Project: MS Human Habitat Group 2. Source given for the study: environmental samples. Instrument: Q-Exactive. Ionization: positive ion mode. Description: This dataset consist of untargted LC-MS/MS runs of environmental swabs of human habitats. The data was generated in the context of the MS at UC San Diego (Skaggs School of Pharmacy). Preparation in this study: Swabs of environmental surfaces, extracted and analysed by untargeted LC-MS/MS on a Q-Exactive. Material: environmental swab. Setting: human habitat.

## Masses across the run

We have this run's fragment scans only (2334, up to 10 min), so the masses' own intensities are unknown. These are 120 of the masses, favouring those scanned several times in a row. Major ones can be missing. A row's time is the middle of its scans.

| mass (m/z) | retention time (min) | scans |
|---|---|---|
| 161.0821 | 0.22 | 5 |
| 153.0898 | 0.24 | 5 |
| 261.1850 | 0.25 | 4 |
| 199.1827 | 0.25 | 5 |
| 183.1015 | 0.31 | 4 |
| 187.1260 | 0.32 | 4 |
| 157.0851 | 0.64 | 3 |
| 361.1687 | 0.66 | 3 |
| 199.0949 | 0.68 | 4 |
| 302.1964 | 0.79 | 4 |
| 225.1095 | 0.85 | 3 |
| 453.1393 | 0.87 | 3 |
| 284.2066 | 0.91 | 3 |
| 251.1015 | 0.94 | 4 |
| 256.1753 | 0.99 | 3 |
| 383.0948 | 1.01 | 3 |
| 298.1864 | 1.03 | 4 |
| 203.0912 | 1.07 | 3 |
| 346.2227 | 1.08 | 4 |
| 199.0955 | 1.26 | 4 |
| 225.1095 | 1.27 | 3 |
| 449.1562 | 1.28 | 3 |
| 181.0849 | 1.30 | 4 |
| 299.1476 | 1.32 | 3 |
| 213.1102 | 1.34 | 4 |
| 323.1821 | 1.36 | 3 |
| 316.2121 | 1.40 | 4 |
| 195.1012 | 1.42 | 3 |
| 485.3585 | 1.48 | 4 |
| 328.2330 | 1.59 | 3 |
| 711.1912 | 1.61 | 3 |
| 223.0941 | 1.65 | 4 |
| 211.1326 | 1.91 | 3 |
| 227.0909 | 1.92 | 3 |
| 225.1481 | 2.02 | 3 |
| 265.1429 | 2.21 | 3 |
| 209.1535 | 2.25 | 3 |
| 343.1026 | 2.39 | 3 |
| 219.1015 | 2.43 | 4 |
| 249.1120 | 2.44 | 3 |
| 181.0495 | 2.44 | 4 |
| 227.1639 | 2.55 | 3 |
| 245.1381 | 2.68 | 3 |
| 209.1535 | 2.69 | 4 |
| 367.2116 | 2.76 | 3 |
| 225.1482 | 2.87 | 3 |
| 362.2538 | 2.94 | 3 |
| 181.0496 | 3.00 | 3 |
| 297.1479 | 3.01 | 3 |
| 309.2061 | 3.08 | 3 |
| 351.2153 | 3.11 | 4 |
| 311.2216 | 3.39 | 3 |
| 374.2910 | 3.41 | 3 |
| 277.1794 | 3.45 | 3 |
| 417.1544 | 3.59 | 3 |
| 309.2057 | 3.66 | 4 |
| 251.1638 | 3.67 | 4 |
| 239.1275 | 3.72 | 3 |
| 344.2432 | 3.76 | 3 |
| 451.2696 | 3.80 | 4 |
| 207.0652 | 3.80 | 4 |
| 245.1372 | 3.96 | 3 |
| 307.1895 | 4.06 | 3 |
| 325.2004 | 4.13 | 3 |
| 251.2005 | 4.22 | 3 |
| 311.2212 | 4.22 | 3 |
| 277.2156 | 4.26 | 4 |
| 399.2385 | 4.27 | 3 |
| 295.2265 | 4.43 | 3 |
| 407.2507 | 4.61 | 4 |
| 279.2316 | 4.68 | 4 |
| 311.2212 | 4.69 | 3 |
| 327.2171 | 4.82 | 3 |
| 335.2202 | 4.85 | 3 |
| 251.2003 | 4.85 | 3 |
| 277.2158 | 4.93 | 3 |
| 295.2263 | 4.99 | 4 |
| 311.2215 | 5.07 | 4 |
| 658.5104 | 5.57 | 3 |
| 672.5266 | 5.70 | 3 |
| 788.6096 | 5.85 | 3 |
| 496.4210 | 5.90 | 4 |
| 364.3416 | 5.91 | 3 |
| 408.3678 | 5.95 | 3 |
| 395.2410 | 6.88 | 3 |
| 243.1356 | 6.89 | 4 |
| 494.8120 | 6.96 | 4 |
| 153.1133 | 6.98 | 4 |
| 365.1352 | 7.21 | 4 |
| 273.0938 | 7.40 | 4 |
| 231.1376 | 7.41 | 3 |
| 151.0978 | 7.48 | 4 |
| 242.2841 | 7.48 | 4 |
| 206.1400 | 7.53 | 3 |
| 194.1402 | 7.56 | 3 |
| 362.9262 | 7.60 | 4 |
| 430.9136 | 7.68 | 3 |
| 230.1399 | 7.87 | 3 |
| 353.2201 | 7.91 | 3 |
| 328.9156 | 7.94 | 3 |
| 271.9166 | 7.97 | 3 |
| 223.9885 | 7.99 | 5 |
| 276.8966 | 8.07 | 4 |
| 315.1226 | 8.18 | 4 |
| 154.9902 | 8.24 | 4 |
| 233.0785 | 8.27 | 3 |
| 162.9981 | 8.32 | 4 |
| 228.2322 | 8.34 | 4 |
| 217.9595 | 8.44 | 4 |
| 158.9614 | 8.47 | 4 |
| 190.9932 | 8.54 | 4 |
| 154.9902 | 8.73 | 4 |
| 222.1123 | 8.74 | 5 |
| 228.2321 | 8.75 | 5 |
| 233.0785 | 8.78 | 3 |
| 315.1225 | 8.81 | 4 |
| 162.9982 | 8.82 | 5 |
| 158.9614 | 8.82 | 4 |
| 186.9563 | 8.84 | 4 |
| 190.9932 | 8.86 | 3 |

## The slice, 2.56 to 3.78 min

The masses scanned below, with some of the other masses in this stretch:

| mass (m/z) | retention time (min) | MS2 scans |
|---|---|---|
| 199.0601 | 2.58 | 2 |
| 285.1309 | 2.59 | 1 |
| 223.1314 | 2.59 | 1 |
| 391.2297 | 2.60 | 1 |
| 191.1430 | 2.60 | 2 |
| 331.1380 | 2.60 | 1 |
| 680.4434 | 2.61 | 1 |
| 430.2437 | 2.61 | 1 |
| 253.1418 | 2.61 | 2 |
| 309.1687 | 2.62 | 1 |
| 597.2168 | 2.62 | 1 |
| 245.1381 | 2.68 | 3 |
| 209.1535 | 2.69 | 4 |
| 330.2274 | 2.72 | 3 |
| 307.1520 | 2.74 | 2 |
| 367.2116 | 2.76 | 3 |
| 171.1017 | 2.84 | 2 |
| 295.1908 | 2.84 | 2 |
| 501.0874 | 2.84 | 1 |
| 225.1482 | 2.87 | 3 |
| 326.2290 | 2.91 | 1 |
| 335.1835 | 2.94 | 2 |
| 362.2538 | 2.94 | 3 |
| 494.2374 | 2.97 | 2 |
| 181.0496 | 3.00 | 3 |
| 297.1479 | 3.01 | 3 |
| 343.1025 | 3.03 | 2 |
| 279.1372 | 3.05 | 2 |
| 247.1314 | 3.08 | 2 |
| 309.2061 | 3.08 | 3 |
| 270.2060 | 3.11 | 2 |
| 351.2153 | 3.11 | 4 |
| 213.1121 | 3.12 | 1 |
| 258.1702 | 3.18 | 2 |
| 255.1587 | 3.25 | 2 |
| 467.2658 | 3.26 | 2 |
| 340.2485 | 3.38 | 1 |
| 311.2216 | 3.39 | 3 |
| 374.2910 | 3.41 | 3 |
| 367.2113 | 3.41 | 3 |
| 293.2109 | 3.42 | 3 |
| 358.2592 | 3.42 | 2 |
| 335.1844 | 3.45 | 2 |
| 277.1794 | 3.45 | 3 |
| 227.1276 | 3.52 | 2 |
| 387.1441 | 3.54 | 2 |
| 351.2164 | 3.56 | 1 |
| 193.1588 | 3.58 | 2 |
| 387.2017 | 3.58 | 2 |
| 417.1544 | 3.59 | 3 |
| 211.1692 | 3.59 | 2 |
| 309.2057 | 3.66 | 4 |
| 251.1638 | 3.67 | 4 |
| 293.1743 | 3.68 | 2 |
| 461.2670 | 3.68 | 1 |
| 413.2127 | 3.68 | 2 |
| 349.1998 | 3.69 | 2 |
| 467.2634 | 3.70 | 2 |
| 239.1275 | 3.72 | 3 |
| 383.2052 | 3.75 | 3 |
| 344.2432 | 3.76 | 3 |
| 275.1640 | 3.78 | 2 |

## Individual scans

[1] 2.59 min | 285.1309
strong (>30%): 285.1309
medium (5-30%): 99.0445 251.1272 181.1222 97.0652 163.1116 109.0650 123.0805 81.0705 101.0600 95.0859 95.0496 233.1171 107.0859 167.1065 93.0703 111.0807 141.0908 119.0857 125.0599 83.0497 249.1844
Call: Low-mass fragments fit 119.0857 C9H11+, 111.0807 C7H11O+, 109.0650 C7H9O+, 107.0859 C8H11+, 101.0600 C5H9O2+, 99.0445 C5H7O2+, 97.0652 C6H9O+, 95.0859 C7H11+, 95.0496 C6H7O+, 93.0703 C7H9+, 83.0497 C5H7O+, 81.0705 C6H9+. No formula scored well. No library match.

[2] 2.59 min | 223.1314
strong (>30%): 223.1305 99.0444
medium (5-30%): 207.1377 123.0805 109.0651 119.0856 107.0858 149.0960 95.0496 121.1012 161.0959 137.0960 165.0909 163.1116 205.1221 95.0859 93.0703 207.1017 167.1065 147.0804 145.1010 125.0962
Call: Losses from the precursor: H2O to 205.1221, C2H4O2 to 163.1116. Low-mass fragments fit 145.1010 C11H13+, 119.0856 C9H11+, 109.0651 C7H9O+, 107.0858 C8H11+, 99.0444 C5H7O2+, 95.0859 C7H11+, 95.0496 C6H7O+, 93.0703 C7H9+. No formula scored well. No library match.

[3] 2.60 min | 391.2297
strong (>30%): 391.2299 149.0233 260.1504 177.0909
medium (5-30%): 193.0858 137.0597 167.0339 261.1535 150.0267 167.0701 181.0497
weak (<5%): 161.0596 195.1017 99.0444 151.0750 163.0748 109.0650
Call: Ion formula probably C17H36NaO8+. This ion alone may not settle the call.

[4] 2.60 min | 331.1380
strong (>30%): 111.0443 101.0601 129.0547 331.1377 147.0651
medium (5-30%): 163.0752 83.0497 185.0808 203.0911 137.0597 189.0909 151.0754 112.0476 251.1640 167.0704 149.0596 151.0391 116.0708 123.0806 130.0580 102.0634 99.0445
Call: C15H23O8+; most likely C15H22O8 as [M+H]+. No structure assigned. (p = 0.75).
Assigned peaks: 83.0497 C5H7O+ | 99.0445 C5H7O2+ | 101.0601 C5H9O2+ | 111.0443 C6H7O2+ | 129.0547 C6H9O3+ | 137.0597 C8H9O2+ | 147.0651 C6H11O4+ | 149.0596 C9H9O2+ | 151.0391 C8H7O3+ | 151.0754 C9H11O2+ | 163.0752 C10H11O2+ | 167.0704 C9H11O3+ | 185.0808 C9H13O4+ | 189.0909 C12H13O2+ | 203.0911 C9H15O5+ | 331.1377 precursor

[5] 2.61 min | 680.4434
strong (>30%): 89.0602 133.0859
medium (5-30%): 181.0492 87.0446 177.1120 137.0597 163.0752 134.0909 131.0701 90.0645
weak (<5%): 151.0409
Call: Tentatively OCCOCCOCCOCCOCCOCCOCCCCOCCOCCOCCOCCOCCOCCOCCO or a related isomer (C30H62O15, [M+NH4]+). (p = 0.52). Class: Organooxygen compounds.
Assigned peaks: 87.0446 C4H7O2+ | 89.0602 C4H9O2+ | 131.0701 C6H11O3+ | 133.0859 C6H13O3+ | 137.0597 C8H9O2+ | 163.0752 C10H11O2+ | 177.1120 C8H17O4+ | 181.0492 C9H9O4+

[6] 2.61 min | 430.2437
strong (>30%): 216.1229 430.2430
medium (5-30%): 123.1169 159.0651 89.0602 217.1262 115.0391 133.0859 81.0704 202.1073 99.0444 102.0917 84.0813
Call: Likely COC(=O)CCC(=O)OCCN1C(C)(C)CC(OC(=O)CCC(=O)OC)CC1(C)C (C21H35NO8, [M+H]+). (p = 0.76).
Assigned peaks: 81.0704 C6H9+ | 84.0813 C5H10N+ tetrahydropyridinium (piperidine type) | 89.0602 C4H9O2+ (piece *CCC(=O)OC) | 99.0444 C5H7O2+ | 102.0917 C5H12NO+ | 115.0391 C5H7O3+ (piece *C(=O)CCC(=O)OC) | 123.1169 C9H15+ | 133.0859 C6H13O3+ | 159.0651 C7H11O4+ (piece *CCOC(=O)CCC(=O)OC) | 202.1073 C9H16NO4+ | 216.1229 C10H18NO4+ | 430.2430 precursor
Chance of each structure for C21H35NO8 [M+H]+: COC(=O)CCC(=O)OCCN1C(C)(C)CC(OC(=O)CCC(=O)OC)CC1(C)C 0.76 | none of these 0.24

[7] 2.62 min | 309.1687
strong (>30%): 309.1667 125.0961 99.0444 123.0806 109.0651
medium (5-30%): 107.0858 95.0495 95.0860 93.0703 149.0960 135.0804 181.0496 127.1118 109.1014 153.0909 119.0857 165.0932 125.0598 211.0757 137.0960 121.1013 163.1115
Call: Losses from the precursor: C6H10O4 to 163.1115. Tentative formulas, best first: C17H25O5+ 0.67. Assuming C17H25O5+: assigned product ions: 211.0757 C14H11O2+, 181.0496 C9H9O4+, 163.1115 C11H15O+, 153.0909 C9H13O2+, 149.0960 C10H13O+, 137.0960 C9H13O+, 127.1118 C8H15O+, 125.0598 C7H9O2+, 119.0857 C9H11+, 109.1014 C8H13+, 109.0651 C7H9O+, 107.0858 C8H11+, 99.0444 C5H7O2+, 95.0860 C7H11+, 95.0495 C6H7O+, 93.0703 C7H9+. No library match.

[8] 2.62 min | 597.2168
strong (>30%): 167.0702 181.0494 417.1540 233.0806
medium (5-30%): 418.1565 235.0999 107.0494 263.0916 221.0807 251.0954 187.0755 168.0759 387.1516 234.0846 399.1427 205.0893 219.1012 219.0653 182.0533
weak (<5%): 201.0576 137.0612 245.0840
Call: Tentatively COc1cc(C(=O)C2COC(c3cc(OC)c(OC4OC(CO)C(O)C(O)C4O)c(OC)c3)C2CO)cc(OC)c1O or a related isomer (C28H36O14, [M+H]+). (p = 0.51).
Assigned peaks: 107.0494 C7H7O+ | 167.0702 C9H11O3+ | 181.0494 C9H9O4+ | 187.0755 C12H11O2+ | 219.0653 C12H11O4+ | 219.1012 C13H15O3+ | 221.0807 C12H13O4+ | 233.0806 C13H13O4+ | 263.0916 C14H15O5+ | 387.1516 C14H27O12+ | 417.1540 C22H25O8+

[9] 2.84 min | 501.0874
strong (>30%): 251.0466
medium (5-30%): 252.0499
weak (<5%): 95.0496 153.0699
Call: Possibly a dimer of the ion at 251.0466. Tentative formulas, best first: C17H23N2NaO12P+ 0.08. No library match.

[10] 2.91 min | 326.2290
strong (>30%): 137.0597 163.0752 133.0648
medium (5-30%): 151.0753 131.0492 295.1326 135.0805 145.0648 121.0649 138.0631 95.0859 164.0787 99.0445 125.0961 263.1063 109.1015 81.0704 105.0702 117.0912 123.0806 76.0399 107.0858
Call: Low-mass fragments fit 121.0649 C8H9O+, 117.0912 C6H13O2+, 109.1015 C8H13+, 107.0858 C8H11+, 105.0702 C8H9+, 99.0445 C5H7O2+, 95.0859 C7H11+, 81.0704 C6H9+, 76.0399 C2H6NO2+. No formula scored well. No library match.

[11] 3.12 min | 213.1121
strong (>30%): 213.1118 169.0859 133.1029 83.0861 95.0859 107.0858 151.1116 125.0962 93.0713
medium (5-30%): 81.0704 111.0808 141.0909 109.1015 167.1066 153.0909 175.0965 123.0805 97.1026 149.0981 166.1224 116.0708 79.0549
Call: C11H17O4+; most likely C11H16O4 as [M+H]+. No structure assigned. (p = 0.72).
Assigned peaks: 79.0549 C6H7+ | 81.0704 C6H9+ | 83.0861 C6H11+ | 95.0859 C7H11+ | 107.0858 C8H11+ | 109.1015 C8H13+ | 111.0808 C7H11O+ | 141.0909 C8H13O2+ (loss of C3H4O2) | 151.1116 C10H15O+ (loss of CH2O3) | 153.0909 C9H13O2+ (loss of C2H4O2) | 167.1066 C10H15O2+ (loss of CH2O2) | 169.0859 C9H13O3+ (loss of C2H4O) | 175.0965 C8H15O4+ (loss of C3H2) | 213.1118 precursor

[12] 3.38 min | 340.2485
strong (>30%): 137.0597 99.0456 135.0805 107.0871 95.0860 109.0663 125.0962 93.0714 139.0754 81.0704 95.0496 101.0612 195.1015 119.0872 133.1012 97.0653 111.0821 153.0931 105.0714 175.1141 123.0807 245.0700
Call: Ion formula probably C19H34NO4+. This ion alone may not settle the call. (p = 0.70).
Assigned peaks: 81.0704 C6H9+ | 95.0496 C6H7O+ | 95.0860 C7H11+ | 97.0653 C6H9O+ | 133.1012 C10H13+ | 137.0597 C8H9O2+ | 139.0754 C8H11O2+ | 195.1015 C11H15O3+

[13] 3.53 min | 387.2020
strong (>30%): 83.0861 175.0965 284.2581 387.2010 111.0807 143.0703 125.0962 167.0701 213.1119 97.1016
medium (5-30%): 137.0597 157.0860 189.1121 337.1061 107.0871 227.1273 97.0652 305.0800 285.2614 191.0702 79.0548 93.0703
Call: Ion formula probably C19H31O8+. This scan alone may not settle the call. (p = 0.81).
Assigned peaks: 79.0548 C6H7+ | 83.0861 C6H11+ | 93.0703 C7H9+ | 97.0652 C6H9O+ | 97.1016 C7H13+ | 111.0807 C7H11O+ | 137.0597 C8H9O2+ | 143.0703 C7H11O3+ | 157.0860 C8H13O3+ | 167.0701 C9H11O3+ | 175.0965 C8H15O4+ | 189.1121 C9H17O4+ | 191.0702 C11H11O3+ | 213.1119 C11H17O4+ | 227.1273 C12H19O4+ | 387.2010 precursor

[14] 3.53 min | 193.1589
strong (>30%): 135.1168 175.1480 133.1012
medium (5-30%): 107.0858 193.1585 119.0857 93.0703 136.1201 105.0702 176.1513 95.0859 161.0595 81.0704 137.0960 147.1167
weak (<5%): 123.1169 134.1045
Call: C13H21O+; most likely C13H20O as [M+H]+. No structure assigned. (p = 0.80).
Assigned peaks: 81.0704 C6H9+ | 93.0703 C7H9+ | 95.0859 C7H11+ (loss of C6H10O) | 105.0702 C8H9+ (loss of C5H12O) | 107.0858 C8H11+ (loss of C5H10O) | 119.0857 C9H11+ (loss of C4H10O) | 123.1169 C9H15+ (loss of C4H6O) | 133.1012 C10H13+ (loss of C3H8O) | 135.1168 C10H15+ (loss of C3H6O) | 137.0960 C9H13O+ (loss of C4H8) | 147.1167 C11H15+ (loss of C2H6O) | 175.1480 C13H19+ (loss of H2O) | 193.1585 precursor
Chance of each structure for C13H20O [M+H]+: Ionone, CC(=O)C=CC1C(C)=CCCC1(C)C 0.05 | 1-(3-methyl-6-prop-1-en-2-ylcyclohex-2-en-1-yl)propan-2-one, C=C(C)C1CCC(C)=CC1CC(C)=O 0.05 | pseudoionone, CC(=O)C=CC=C(C)CCC=C(C)C 0.04 | none of these 0.86

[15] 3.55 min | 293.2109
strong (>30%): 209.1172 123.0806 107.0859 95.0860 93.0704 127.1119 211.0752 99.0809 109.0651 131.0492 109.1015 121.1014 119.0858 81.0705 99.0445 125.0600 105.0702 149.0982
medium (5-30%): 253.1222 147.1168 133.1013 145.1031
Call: C18H29O3+; most likely C18H28O3 as [M+H]+. No structure assigned. (p = 0.71).
Assigned peaks: 81.0705 C6H9+ | 93.0704 C7H9+ | 95.0860 C7H11+ | 99.0445 C5H7O2+ | 99.0809 C6H11O+ | 105.0702 C8H9+ | 107.0859 C8H11+ | 109.0651 C7H9O+ | 109.1015 C8H13+ | 119.0858 C9H11+ | 125.0600 C7H9O2+ | 127.1119 C8H15O+ | 131.0492 C9H7O+ | 133.1013 C10H13+ | 147.1168 C11H15+ | 209.1172 C12H17O3+ (loss of C6H12)

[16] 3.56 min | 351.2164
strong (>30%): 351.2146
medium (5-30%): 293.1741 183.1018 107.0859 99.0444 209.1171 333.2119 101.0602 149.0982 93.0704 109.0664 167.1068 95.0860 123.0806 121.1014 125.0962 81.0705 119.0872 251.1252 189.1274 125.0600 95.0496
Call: Low-mass fragments fit 125.0600 C7H9O2+, 107.0859 C8H11+, 101.0602 C5H9O2+, 99.0444 C5H7O2+, 95.0860 C7H11+, 95.0496 C6H7O+, 93.0704 C7H9+, 81.0705 C6H9+. Tentative formulas, best first: C20H31O5+ 0.45. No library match.

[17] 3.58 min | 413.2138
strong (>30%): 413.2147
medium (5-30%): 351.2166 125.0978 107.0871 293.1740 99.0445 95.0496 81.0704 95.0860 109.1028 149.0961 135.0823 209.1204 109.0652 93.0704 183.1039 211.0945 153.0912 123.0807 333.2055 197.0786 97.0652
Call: C19H34NaO8+; most likely C19H34O8 as [M+Na]+. No structure assigned. This ion alone may not settle the call. (p = 0.86).
Assigned peaks: 81.0704 C6H9+ | 93.0704 C7H9+ | 95.0496 C6H7O+ | 95.0860 C7H11+ | 97.0652 C6H9O+ | 99.0445 C5H7O2+ | 109.0652 C7H9O+ | 149.0961 C10H13O+ | 153.0912 C9H13O2+ | 197.0786 C8H14NaO4+ | 211.0945 C9H16NaO4+ | 333.2055 C18H30NaO4+ (loss of CH4O4) | 413.2147 precursor

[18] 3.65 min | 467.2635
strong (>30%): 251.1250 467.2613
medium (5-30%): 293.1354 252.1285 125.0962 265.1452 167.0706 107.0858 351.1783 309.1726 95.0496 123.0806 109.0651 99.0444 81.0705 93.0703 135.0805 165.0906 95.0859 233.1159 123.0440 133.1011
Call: Low-mass fragments fit 133.1011 C10H13+, 109.0651 C7H9O+, 107.0858 C8H11+, 99.0444 C5H7O2+, 95.0859 C7H11+, 95.0496 C6H7O+, 93.0703 C7H9+, 81.0705 C6H9+. No formula scored well. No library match.

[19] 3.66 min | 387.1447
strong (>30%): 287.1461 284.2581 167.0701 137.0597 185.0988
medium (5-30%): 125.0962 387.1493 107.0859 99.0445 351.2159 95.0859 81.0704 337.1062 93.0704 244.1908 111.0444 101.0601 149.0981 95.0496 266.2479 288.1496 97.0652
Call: Ion formula probably C21H23O7+. This scan alone may not settle the call.

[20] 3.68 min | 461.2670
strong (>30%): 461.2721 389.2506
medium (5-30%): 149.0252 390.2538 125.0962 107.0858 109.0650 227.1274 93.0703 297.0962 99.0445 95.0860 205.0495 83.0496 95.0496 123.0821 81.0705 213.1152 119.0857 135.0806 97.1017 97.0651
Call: Low-mass fragments fit 119.0857 C9H11+, 109.0650 C7H9O+, 107.0858 C8H11+, 99.0445 C5H7O2+, 97.1017 C7H13+, 97.0651 C6H9O+, 95.0860 C7H11+, 95.0496 C6H7O+, 93.0703 C7H9+, 83.0496 C5H7O+, 81.0705 C6H9+. No formula scored well. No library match.

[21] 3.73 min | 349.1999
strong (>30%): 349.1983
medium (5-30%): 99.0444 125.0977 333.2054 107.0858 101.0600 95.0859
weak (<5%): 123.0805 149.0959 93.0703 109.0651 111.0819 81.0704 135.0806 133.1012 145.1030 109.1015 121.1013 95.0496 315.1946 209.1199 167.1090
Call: Ion formula probably C18H30NaO5+. This ion alone may not settle the call. (p = 0.52).
Assigned peaks: 81.0704 C6H9+ | 93.0703 C7H9+ | 95.0496 C6H7O+ | 95.0859 C7H11+ | 99.0444 C5H7O2+ | 101.0600 C5H9O2+ | 107.0858 C8H11+ | 109.0651 C7H9O+ | 109.1015 C8H13+ | 133.1012 C10H13+ | 149.0959 C10H13O+ | 349.1983 precursor

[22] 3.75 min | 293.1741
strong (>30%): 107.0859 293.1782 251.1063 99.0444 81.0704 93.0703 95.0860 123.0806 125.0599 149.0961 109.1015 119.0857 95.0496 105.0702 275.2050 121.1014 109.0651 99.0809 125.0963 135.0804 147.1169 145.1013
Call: Losses from the precursor: C6H10O4 to 147.1169. Low-mass fragments fit 147.1169 C11H15+, 145.1013 C11H13+, 125.0599 C7H9O2+, 119.0857 C9H11+, 109.1015 C8H13+, 109.0651 C7H9O+, 107.0859 C8H11+, 105.0702 C8H9+, 99.0809 C6H11O+, 99.0444 C5H7O2+, 95.0860 C7H11+, 95.0496 C6H7O+, 93.0703 C7H9+, 81.0704 C6H9+. No formula scored well. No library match.

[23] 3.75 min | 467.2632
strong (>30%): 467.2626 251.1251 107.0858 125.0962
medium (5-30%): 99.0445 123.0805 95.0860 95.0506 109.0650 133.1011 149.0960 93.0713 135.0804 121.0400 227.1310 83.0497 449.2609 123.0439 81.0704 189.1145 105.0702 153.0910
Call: Low-mass fragments fit 133.1011 C10H13+, 109.0650 C7H9O+, 107.0858 C8H11+, 105.0702 C8H9+, 99.0445 C5H7O2+, 95.0860 C7H11+, 83.0497 C5H7O+, 81.0704 C6H9+. No formula scored well. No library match.

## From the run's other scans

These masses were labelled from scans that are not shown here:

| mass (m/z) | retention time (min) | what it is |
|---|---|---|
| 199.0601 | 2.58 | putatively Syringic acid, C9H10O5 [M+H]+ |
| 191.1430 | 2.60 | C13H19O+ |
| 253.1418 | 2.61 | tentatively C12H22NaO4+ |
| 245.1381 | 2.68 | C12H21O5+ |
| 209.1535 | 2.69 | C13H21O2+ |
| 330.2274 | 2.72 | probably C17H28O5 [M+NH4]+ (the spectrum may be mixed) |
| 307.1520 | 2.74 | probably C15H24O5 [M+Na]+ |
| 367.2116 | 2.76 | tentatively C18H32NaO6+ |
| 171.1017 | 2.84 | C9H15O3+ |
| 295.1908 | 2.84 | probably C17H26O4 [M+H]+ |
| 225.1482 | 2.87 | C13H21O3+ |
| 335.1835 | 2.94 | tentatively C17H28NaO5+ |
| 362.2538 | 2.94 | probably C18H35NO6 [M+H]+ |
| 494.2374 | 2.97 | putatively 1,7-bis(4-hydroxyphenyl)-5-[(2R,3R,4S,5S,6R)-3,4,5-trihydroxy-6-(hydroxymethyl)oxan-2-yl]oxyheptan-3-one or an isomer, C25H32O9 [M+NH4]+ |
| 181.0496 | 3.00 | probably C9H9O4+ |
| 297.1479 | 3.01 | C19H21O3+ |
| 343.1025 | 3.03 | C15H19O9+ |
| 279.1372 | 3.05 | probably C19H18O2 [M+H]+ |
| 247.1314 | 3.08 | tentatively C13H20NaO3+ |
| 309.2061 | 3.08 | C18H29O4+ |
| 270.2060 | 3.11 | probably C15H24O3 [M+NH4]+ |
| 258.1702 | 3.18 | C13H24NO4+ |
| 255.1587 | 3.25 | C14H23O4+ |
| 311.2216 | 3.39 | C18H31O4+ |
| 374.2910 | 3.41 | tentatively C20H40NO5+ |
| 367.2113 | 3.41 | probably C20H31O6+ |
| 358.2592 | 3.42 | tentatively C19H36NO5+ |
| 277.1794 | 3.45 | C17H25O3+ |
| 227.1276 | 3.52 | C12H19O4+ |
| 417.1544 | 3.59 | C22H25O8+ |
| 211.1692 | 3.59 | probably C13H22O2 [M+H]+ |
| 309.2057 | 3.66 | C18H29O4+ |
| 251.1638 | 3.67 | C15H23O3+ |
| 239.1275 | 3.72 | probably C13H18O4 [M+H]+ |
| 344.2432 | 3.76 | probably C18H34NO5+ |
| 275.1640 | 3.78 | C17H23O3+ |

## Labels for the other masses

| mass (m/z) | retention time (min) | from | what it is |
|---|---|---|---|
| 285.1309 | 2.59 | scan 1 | unlabelled |
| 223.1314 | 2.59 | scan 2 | unlabelled |
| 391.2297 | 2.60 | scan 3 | tentatively C17H36NaO8+ |
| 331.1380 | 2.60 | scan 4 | probably C15H22O8 [M+H]+ |
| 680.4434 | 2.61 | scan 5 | tentatively OCCOCCOCCOCCOCCOCCOCCCCOCCOCCOCCOCCOCCOCCOCCO or an isomer, C30H62O15 [M+NH4]+, usually a lab contaminant |
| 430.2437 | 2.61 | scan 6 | likely COC(=O)CCC(=O)OCCN1C(C)(C)CC(OC(=O)CCC(=O)OC)CC1(C)C, C21H35NO8 [M+H]+, usually a lab contaminant |
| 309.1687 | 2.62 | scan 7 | unlabelled |
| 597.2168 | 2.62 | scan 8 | tentatively COc1cc(C(=O)C2COC(c3cc(OC)c(OC4OC(CO)C(O)C(O)C4O)c(OC)c3)C2CO)cc(OC)c1O or an isomer, C28H36O14 [M+H]+ |
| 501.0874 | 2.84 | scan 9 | unlabelled |
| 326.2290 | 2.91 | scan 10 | unlabelled |
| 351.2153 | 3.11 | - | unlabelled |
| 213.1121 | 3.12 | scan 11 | probably C11H16O4 [M+H]+ |
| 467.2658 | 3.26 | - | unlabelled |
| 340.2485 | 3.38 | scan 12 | tentatively C19H34NO4+ |
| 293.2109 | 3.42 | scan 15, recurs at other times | probably C18H28O3 [M+H]+ (perhaps background, or a peak's tail) |
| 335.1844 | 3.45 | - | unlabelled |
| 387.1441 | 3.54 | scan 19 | tentatively C21H23O7+ |
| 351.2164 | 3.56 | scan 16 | unlabelled |
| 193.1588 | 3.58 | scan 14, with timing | probably [M+H-H2O]+ of the molecule that gives 211.1692 (C13H22O2) |
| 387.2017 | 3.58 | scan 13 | tentatively C19H31O8+ |
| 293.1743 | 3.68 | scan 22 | unlabelled |
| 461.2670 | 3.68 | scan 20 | unlabelled |
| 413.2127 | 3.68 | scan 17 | probably C19H34O8 [M+Na]+ |
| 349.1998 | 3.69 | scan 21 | tentatively C18H30NaO5+ |
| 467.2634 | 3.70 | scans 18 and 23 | unlabelled |
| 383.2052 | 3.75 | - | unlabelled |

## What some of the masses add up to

- At 3.59 min, 2 masses probably come from one molecule, C13H22O2: 211.1692 [M+H]+ and 193.1588 [M+H-H2O]+.